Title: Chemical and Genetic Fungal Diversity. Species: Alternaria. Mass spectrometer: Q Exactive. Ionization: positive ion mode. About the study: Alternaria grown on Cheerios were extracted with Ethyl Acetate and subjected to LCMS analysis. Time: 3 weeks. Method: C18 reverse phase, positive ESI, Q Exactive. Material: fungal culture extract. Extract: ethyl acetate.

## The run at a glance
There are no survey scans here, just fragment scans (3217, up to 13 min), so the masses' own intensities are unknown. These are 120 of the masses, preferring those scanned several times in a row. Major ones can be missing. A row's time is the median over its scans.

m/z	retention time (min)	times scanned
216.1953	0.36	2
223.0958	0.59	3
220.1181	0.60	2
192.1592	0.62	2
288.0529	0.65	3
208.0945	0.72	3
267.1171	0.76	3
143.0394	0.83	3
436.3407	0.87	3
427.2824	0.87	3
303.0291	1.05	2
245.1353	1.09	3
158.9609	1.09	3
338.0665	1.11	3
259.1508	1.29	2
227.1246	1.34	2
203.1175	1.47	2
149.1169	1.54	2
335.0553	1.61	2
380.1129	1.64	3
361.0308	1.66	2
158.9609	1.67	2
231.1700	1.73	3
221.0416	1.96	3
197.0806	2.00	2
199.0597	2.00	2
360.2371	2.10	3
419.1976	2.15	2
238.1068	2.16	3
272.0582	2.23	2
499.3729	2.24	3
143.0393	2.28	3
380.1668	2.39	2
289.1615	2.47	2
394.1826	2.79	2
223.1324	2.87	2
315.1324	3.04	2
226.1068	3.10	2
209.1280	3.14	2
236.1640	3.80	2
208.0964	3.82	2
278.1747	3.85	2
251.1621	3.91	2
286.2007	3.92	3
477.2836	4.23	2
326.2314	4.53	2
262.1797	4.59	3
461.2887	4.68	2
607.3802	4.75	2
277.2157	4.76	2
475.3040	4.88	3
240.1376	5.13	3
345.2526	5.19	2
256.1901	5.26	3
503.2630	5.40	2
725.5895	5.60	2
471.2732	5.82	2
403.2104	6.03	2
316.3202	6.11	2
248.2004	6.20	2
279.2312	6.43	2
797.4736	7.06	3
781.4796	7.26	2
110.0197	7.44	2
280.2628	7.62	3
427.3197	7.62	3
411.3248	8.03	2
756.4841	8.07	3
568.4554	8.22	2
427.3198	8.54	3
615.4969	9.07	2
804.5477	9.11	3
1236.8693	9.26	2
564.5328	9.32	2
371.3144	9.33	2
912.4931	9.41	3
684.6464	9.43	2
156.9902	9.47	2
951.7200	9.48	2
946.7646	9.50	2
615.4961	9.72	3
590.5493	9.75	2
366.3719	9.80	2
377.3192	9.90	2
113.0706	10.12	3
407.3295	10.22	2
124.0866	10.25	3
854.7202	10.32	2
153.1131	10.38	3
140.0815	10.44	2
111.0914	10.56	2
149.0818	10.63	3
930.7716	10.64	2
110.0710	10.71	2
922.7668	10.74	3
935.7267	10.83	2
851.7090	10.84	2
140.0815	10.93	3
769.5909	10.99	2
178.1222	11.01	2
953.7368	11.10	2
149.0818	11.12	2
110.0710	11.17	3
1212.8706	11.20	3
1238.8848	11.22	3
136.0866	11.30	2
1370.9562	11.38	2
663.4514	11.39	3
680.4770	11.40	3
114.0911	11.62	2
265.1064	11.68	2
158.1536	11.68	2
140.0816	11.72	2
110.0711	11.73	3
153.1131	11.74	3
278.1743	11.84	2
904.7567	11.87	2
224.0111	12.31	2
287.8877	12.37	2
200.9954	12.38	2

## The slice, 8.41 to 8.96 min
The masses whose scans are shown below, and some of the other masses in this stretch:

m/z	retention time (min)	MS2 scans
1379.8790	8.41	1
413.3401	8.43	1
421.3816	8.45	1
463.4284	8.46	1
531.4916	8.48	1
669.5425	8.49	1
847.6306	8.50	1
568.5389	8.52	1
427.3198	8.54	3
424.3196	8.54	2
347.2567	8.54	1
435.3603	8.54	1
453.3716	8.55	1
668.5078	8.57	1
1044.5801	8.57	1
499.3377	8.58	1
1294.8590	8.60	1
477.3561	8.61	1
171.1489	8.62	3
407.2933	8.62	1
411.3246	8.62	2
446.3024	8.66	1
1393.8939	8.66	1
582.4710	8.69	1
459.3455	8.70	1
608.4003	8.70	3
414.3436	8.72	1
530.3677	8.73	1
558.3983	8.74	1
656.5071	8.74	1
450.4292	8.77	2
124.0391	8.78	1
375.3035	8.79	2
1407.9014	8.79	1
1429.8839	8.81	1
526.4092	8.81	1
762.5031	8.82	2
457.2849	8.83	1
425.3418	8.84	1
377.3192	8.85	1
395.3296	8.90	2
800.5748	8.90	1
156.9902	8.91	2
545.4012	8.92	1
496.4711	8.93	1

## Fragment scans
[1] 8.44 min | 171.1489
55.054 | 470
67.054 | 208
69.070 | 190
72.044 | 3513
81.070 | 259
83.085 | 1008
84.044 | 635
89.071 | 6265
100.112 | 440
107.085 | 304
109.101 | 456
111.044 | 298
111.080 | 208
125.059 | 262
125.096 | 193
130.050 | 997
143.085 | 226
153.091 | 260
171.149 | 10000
Likely formula C9H18N2O ([M+H]+, ion C9H19N2O+). (p = 0.94).
Chance of each structure for C9H18N2O [M+H]+: 0.14 3-Cyclohexyl-1,1-dimethylurea, CN(C)C(=O)NC1CCCCC1; 0.86 other
Assigned peaks: 171.149: C9H19N2O+ (precursor); 109.101: C8H13+; 107.085: C8H11+; 100.112: C6H14N+; 89.071: C3H9N2O+; 84.044: C4H6NO+; 83.085: C6H11+; 81.070: C6H9+; 72.044: C3H6NO+; 55.054: C4H7+

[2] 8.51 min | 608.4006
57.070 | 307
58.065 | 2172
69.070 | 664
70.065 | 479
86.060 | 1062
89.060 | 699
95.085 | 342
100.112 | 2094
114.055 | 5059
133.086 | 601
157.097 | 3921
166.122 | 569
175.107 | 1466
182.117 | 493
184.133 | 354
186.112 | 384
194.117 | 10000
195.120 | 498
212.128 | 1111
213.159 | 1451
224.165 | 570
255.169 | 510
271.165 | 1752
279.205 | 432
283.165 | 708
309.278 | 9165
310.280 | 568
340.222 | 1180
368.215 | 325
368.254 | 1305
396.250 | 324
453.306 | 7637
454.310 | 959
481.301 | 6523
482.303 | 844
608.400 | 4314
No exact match. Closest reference: 3-L-Valinedestruxin B, CCC(C)C1NC(=O)C2CCCN2C(=O)C(CC(C)C)OC(=O)CCNC(=O)C(C)N(C)C(=O)C(C(C)C)NC1=O ([M+H]+ 580.3705), shifted by +28.0313 (+C2H4). Ion C31H54N5O7+, neutral C31H53N5O7. The formula is firmer than the structure.
Assigned peaks: 608.400: C31H54N5O7+ (precursor); 481.301: C24H41N4O6+; 453.306: C23H41N4O5+; 368.254: C19H34N3O4+; 340.222: C17H30N3O4+; 283.165: C14H23N2O4+; 279.205: C16H27N2O2+; 271.165: C13H23N2O4+; 255.169: C13H23N2O3+; 213.159: C11H21N2O2+; 212.128: C11H18NO3+; 194.117: C11H16NO2+; 175.107: C7H15N2O3+; 157.097: C7H13N2O2+; 114.055: C5H8NO2+; 86.060: C4H8NO+; 70.065: C4H8N+; 58.065: C3H8N+

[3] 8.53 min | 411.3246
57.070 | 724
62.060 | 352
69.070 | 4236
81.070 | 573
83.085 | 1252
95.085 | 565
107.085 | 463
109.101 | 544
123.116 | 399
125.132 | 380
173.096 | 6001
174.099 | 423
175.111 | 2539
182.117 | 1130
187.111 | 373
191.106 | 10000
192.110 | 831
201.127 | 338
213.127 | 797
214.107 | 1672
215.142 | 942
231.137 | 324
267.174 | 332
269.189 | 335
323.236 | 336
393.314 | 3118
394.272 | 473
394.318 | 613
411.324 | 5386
The ion is C28H43O2+. (p = 0.98).
Assigned peaks: 411.324: C28H43O2+ (precursor); 393.314: C28H41O+; 215.142: C15H19O+; 213.127: C15H17O+; 191.106: C12H15O2+; 175.111: C12H15O+; 173.096: C12H13O+; 109.101: C8H13+; 107.085: C8H11+; 95.085: C7H11+; 83.085: C6H11+; 81.070: C6H9+; 69.070: C5H9+; 57.070: C4H9+

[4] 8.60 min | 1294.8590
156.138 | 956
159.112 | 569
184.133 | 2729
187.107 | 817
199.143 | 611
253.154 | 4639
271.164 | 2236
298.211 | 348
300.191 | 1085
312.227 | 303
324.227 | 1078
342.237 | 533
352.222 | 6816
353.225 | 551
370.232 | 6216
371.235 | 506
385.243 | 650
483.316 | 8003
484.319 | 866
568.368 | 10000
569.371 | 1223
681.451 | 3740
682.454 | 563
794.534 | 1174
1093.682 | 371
Low-mass fragments fit 159.112 C7H15N2O2+, 156.138 C9H18NO+.

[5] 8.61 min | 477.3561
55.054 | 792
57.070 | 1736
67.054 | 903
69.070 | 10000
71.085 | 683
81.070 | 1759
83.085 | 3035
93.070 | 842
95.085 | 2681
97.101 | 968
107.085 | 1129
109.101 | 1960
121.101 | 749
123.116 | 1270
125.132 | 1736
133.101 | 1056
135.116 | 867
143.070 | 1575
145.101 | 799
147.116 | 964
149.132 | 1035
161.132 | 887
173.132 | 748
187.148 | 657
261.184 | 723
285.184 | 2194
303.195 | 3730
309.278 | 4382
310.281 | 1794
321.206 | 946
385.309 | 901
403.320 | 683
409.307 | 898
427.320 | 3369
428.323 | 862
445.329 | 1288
The ion is C29H49O5+. (p = 0.93). Likely class: Steroids and steroid derivatives.
Assigned peaks: 445.329: C28H45O4+; 427.320: C28H43O3+; 403.320: C26H43O3+; 385.309: C26H41O2+; 321.206: C19H29O4+; 309.278: C20H37O2+; 303.195: C19H27O3+; 261.184: C17H25O2+; 187.148: C14H19+; 173.132: C13H17+; 161.132: C12H17+; 149.132: C11H17+; 147.116: C11H15+; 145.101: C11H13+; 143.070: C7H11O3+; 135.116: C10H15+; 133.101: C10H13+; 125.132: C9H17+; 123.116: C9H15+; 109.101: C8H13+; 107.085: C8H11+; 97.101: C7H13+; 95.085: C7H11+; 93.070: C7H9+; 83.085: C6H11+; 81.070: C6H9+; 71.085: C5H11+; 69.070: C5H9+; 67.054: C5H7+; 57.070: C4H9+; 55.054: C4H7+

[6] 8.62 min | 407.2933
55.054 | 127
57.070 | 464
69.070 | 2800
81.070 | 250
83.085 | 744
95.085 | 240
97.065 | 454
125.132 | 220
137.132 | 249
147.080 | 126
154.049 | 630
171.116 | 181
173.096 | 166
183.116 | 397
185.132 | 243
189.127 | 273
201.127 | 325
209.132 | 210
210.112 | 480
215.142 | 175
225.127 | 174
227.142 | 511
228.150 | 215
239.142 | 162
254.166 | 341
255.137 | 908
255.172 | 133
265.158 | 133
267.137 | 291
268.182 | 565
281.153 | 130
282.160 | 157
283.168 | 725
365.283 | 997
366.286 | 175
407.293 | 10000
The ion is C28H39O2+. This ion alone may not settle the call. (p = 0.91).
Assigned peaks: 407.293: C28H39O2+ (precursor); 365.283: C26H37O+; 283.168: C19H23O2+; 281.153: C19H21O2+; 268.182: C19H24O+•; 267.137: C18H19O2+; 265.158: C19H21O+; 255.137: C17H19O2+; 254.166: C18H22O+•; 239.142: C17H19O+; 227.142: C16H19O+; 225.127: C16H17O+; 215.142: C15H19O+; 209.132: C16H17+; 201.127: C14H17O+; 189.127: C13H17O+; 185.132: C14H17+; 183.116: C14H15+; 173.096: C12H13O+; 171.116: C13H15+; 147.080: C10H11O+; 137.132: C10H17+; 125.132: C9H17+; 97.065: C6H9O+; 95.085: C7H11+; 83.085: C6H11+; 81.070: C6H9+; 69.070: C5H9+; 57.070: C4H9+; 55.054: C4H7+

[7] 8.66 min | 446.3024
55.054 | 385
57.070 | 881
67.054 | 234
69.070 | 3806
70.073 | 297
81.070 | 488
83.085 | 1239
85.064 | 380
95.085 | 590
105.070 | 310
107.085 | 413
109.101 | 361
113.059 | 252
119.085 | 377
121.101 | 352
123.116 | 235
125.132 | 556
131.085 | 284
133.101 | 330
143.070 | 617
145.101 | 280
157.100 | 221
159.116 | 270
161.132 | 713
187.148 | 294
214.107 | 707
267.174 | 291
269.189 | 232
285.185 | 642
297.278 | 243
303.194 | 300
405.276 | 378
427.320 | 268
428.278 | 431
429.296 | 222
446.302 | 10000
Likely formula C28H41NO2 ([M+Na]+, ion C28H41NNaO2+). This ion alone may not settle the call. (p = 0.74).
Assigned peaks: 446.302: C28H41NNaO2+ (precursor); 405.276: C26H38NaO2+; 297.278: C19H37O2+; 285.185: C19H25O2+; 269.189: C19H25O+; 267.174: C19H23O+; 187.148: C14H19+; 161.132: C12H17+; 159.116: C12H15+; 157.100: C12H13+; 145.101: C11H13+; 143.070: C8H10NNa+•; 133.101: C10H13+; 131.085: C10H11+; 125.132: C9H17+; 123.116: C9H15+; 119.085: C9H11+; 113.059: C6H9O2+; 109.101: C8H13+; 107.085: C8H11+; 105.070: C8H9+; 95.085: C7H11+; 85.064: C5H9O+; 83.085: C6H11+; 81.070: C6H9+; 69.070: C5H9+; 67.054: C5H7+; 57.070: C4H9+; 55.054: C4H7+

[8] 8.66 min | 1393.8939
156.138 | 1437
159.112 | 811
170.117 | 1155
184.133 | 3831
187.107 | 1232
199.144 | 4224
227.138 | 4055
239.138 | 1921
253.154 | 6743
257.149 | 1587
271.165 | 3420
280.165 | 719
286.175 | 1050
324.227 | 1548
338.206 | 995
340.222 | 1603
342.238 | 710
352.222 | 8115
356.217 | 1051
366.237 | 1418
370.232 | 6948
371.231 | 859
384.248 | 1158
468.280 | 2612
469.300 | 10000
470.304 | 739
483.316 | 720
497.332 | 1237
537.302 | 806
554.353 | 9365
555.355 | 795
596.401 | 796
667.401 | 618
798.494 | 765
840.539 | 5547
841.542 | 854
Low-mass fragments fit 170.117 C9H16NO2+, 159.112 C7H15N2O2+, 156.138 C9H18NO+.

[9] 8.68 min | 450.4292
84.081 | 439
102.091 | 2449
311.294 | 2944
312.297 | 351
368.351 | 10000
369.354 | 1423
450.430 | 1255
The ion is C29H56NO2+. (p = 0.97).
Assigned peaks: 450.430: C29H56NO2+ (precursor); 368.351: C23H46NO2+; 311.294: C20H39O2+; 102.091: C5H12NO+; 84.081: C5H10N+

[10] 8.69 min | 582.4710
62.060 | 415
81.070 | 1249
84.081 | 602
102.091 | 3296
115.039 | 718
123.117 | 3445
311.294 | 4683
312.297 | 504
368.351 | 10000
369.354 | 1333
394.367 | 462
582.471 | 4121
The ion is C34H64NO6+. (p = 0.93).
Assigned peaks: 582.471: C34H64NO6+ (precursor); 394.367: C25H48NO2+; 368.351: C23H46NO2+; 311.294: C20H39O2+; 123.117: C9H15+; 115.039: C5H7O3+; 102.091: C5H12NO+; 84.081: C5H10N+; 81.070: C6H9+; 62.060: C2H8NO+

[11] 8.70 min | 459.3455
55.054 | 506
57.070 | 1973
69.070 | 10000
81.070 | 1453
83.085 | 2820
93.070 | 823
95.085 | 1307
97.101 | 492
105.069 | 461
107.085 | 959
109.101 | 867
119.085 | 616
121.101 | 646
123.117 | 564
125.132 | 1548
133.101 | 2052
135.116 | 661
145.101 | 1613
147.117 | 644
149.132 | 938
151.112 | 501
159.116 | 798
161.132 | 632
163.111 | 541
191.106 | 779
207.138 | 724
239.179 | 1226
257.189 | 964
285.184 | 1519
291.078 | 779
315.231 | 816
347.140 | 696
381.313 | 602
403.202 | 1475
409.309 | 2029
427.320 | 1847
The ion is C29H47O4+. (p = 0.99).
Assigned peaks: 427.320: C28H43O3+; 409.309: C28H41O2+; 381.313: C27H41O+; 315.231: C21H31O2+; 285.184: C19H25O2+; 257.189: C18H25O+; 239.179: C18H23+; 207.138: C13H19O2+; 191.106: C12H15O2+; 163.111: C11H15O+; 161.132: C12H17+; 159.116: C12H15+; 151.112: C10H15O+; 149.132: C11H17+; 147.117: C11H15+; 145.101: C11H13+; 135.116: C10H15+; 133.101: C10H13+; 125.132: C9H17+; 123.117: C9H15+; 119.085: C9H11+; 109.101: C8H13+; 107.085: C8H11+; 105.069: C8H9+; 97.101: C7H13+; 95.085: C7H11+; 93.070: C7H9+; 83.085: C6H11+; 81.070: C6H9+; 69.070: C5H9+; 57.070: C4H9+; 55.054: C4H7+

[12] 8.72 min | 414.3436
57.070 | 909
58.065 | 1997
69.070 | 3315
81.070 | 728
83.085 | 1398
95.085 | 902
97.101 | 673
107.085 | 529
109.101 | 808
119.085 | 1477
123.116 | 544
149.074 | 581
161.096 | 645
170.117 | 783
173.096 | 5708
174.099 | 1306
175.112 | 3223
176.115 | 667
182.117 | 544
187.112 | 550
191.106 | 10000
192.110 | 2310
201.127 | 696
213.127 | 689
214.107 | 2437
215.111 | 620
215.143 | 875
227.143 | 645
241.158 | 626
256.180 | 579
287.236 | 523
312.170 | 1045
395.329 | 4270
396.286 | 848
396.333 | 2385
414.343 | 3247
Neutral losses: H2O to 396.333. Low-mass fragments fit 170.117 C9H16NO2+, 123.116 C9H15+, 119.085 C9H11+, 109.101 C8H13+, 107.085 C8H11+, 97.101 C7H13+, 95.085 C7H11+, 83.085 C6H11+, 81.070 C6H9+, 69.070 C5H9+, 58.065 C3H8N+, 57.070 C4H9+.

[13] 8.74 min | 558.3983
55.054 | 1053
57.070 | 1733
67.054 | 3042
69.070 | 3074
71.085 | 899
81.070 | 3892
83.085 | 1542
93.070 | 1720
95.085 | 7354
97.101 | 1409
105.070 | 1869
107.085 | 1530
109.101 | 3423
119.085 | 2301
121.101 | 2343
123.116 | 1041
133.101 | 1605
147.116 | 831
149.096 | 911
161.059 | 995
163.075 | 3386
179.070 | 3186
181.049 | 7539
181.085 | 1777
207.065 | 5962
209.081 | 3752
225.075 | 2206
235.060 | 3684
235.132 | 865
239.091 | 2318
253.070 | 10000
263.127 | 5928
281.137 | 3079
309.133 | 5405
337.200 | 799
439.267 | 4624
Likely formula C30H52O8 ([M+NH4]+, ion C30H56NO8+). (p = 0.93). Likely class: Carboxylic acids and derivatives.
Assigned peaks: 281.137: C15H21O5+; 263.127: C15H19O4+; 253.070: C12H13O6+; 239.091: C12H15O5+; 235.132: C14H19O3+; 235.060: C12H11O5+; 225.075: C11H13O5+; 209.081: C11H13O4+; 207.065: C11H11O4+; 181.085: C10H13O3+; 181.049: C9H9O4+; 179.070: C10H11O3+; 163.075: C10H11O2+; 161.059: C10H9O2+; 149.096: C10H13O+; 147.116: C11H15+; 133.101: C10H13+; 123.116: C9H15+; 119.085: C9H11+; 109.101: C8H13+; 107.085: C8H11+; 105.070: C8H9+; 97.101: C7H13+; 95.085: C7H11+; 93.070: C7H9+; 83.085: C6H11+; 81.070: C6H9+; 71.085: C5H11+; 69.070: C5H9+; 67.054: C5H7+; 57.070: C4H9+; 55.054: C4H7+

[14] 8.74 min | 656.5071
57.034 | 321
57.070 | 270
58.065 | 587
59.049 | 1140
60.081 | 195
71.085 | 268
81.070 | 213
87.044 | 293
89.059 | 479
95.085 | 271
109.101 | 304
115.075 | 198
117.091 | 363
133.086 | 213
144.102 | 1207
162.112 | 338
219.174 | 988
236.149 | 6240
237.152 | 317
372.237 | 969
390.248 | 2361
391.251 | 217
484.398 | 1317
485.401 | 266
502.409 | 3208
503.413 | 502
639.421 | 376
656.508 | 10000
Ranked ion formulas (unconfirmed): C37H70NO8+ 0.79. If C37H70NO8+: fragments: 502.409 C28H56NO6+, 484.398 C28H54NO5+, 390.248 C19H36NO7+, 372.237 C19H34NO6+, 236.149 C10H22NO5+, 219.174 C15H23O+, 162.112 C7H16NO3+, 144.102 C7H14NO2+, 117.091 C6H13O2+, 109.101 C8H13+, 95.085 C7H11+, 87.044 C4H7O2+, 71.085 C5H11+, 59.049 C3H7O+, 58.065 C3H8N+, 57.070 C4H9+, 57.034 C3H5O+.

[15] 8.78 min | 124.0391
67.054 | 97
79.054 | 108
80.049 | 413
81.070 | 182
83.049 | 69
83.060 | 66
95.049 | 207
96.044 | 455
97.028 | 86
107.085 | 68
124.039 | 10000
[M+H]+ of C6H5NO2, probably nicotinic acid, O=C(O)c1cccnc1. (p = 0.70). Likely class: Pyridines and derivatives.
Chance of each structure for C6H5NO2 [M+H]+: 0.70 nicotinic acid, O=C(O)c1cccnc1; 0.07 Isonicotinic acid, O=C(O)c1ccncc1; 0.23 other
Assigned peaks: 124.039: C6H6NO2+ (precursor); 97.028: C5H5O2+; 96.044: C5H6NO+; 80.049: C5H6N+

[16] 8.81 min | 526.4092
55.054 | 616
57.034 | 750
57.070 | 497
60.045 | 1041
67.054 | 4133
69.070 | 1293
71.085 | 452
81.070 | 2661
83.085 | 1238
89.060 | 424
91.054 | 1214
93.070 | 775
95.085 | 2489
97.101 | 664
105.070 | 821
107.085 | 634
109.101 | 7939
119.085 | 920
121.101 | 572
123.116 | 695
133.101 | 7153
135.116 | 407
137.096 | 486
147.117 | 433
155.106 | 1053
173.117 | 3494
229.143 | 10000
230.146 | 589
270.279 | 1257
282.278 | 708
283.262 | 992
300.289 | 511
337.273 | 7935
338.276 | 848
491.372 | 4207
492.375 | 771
The ion is C30H56NO6+. (p = 0.99).
Assigned peaks: 491.372: C30H51O5+; 337.273: C21H37O3+; 300.289: C18H38NO2+; 283.262: C18H35O2+; 282.278: C18H36NO+; 270.279: C17H36NO+; 229.143: C12H21O4+; 173.117: C9H17O3+; 155.106: C9H15O2+; 147.117: C11H15+; 137.096: C9H13O+; 135.116: C10H15+; 133.101: C10H13+; 123.116: C9H15+; 119.085: C9H11+; 109.101: C8H13+; 107.085: C8H11+; 105.070: C8H9+; 97.101: C7H13+; 95.085: C7H11+; 93.070: C7H9+; 91.054: C7H7+; 83.085: C6H11+; 81.070: C6H9+; 71.085: C5H11+; 69.070: C5H9+; 67.054: C5H7+; 57.070: C4H9+; 57.034: C3H5O+; 55.054: C4H7+

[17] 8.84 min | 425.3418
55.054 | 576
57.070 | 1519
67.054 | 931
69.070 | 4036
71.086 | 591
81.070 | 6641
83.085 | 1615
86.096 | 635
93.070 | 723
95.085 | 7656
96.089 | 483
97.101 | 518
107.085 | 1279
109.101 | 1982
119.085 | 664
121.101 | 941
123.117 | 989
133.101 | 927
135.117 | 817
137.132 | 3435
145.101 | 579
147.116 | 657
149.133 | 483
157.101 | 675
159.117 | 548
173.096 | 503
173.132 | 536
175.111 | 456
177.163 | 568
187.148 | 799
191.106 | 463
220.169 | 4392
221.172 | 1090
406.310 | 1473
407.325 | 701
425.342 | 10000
The ion is C29H45O2+. (p = 0.90).
Assigned peaks: 425.342: C29H45O2+ (precursor); 191.106: C12H15O2+; 187.148: C14H19+; 177.163: C13H21+; 175.111: C12H15O+; 173.132: C13H17+; 173.096: C12H13O+; 159.117: C12H15+; 157.101: C12H13+; 149.133: C11H17+; 147.116: C11H15+; 145.101: C11H13+; 137.132: C10H17+; 135.117: C10H15+; 133.101: C10H13+; 123.117: C9H15+; 119.085: C9H11+; 109.101: C8H13+; 107.085: C8H11+; 97.101: C7H13+; 95.085: C7H11+; 93.070: C7H9+; 83.085: C6H11+; 81.070: C6H9+; 71.086: C5H11+; 69.070: C5H9+; 67.054: C5H7+; 57.070: C4H9+; 55.054: C4H7+

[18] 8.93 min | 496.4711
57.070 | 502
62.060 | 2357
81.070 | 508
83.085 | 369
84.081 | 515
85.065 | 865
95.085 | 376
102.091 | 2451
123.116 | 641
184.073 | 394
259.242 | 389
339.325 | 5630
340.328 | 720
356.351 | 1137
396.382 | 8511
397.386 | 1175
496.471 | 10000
Likely formula C31H61NO3 ([M+H]+, ion C31H62NO3+). (p = 0.90).
Chance of each structure for C31H61NO3 [M+H]+: 0.15 CCCCCCCCCCCCCCCCCCCC(=O)OCCN1C(C)(C)CC(O)CC1(C)C (in silico); 0.85 other
Assigned peaks: 496.471: C31H62NO3+ (precursor); 396.382: C25H50NO2+; 356.351: C22H46NO2+; 339.325: C22H43O2+; 259.242: C19H31+; 123.116: C9H15+; 102.091: C5H12NO+; 95.085: C7H11+; 85.065: C5H9O+; 84.081: C5H10N+; 83.085: C6H11+; 81.070: C6H9+; 62.060: C2H8NO+; 57.070: C4H9+

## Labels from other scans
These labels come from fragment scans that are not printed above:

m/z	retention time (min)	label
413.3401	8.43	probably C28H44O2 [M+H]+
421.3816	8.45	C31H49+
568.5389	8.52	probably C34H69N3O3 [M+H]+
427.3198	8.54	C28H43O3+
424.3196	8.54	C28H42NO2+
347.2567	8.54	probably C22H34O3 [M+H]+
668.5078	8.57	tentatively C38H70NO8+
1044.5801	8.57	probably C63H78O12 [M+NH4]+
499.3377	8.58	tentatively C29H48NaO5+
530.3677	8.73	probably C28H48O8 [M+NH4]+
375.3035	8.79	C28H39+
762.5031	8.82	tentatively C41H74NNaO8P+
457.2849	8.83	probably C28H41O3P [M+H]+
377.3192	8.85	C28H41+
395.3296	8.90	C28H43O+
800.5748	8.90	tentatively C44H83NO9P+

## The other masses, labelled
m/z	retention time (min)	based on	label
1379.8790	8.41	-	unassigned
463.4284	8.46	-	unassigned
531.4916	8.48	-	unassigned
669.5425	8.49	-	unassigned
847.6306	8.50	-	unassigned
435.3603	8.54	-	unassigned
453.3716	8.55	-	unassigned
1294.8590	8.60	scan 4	unassigned
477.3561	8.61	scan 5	C29H49O5+
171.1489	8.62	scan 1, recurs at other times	probably C9H18N2O [M+H]+ (perhaps background, or a peak's tail)
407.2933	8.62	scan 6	probably C28H39O2+
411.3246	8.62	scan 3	C28H43O2+
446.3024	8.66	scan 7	probably C28H41NO2 [M+Na]+
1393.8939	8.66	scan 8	unassigned
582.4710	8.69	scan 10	C34H64NO6+
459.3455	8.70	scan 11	C29H47O4+
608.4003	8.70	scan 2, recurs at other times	probably C31H53N5O7 [M+H]+ (perhaps background, or a peak's tail)
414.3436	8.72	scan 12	unassigned
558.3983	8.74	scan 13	probably C30H52O8 [M+NH4]+
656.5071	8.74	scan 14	unassigned
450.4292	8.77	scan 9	C29H56NO2+
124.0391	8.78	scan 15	likely nicotinic acid, C6H5NO2 [M+H]+
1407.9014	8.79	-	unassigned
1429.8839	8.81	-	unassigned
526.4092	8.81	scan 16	C30H56NO6+
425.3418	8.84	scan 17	C29H45O2+
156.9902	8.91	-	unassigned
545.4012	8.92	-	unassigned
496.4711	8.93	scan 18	probably C31H61NO3 [M+H]+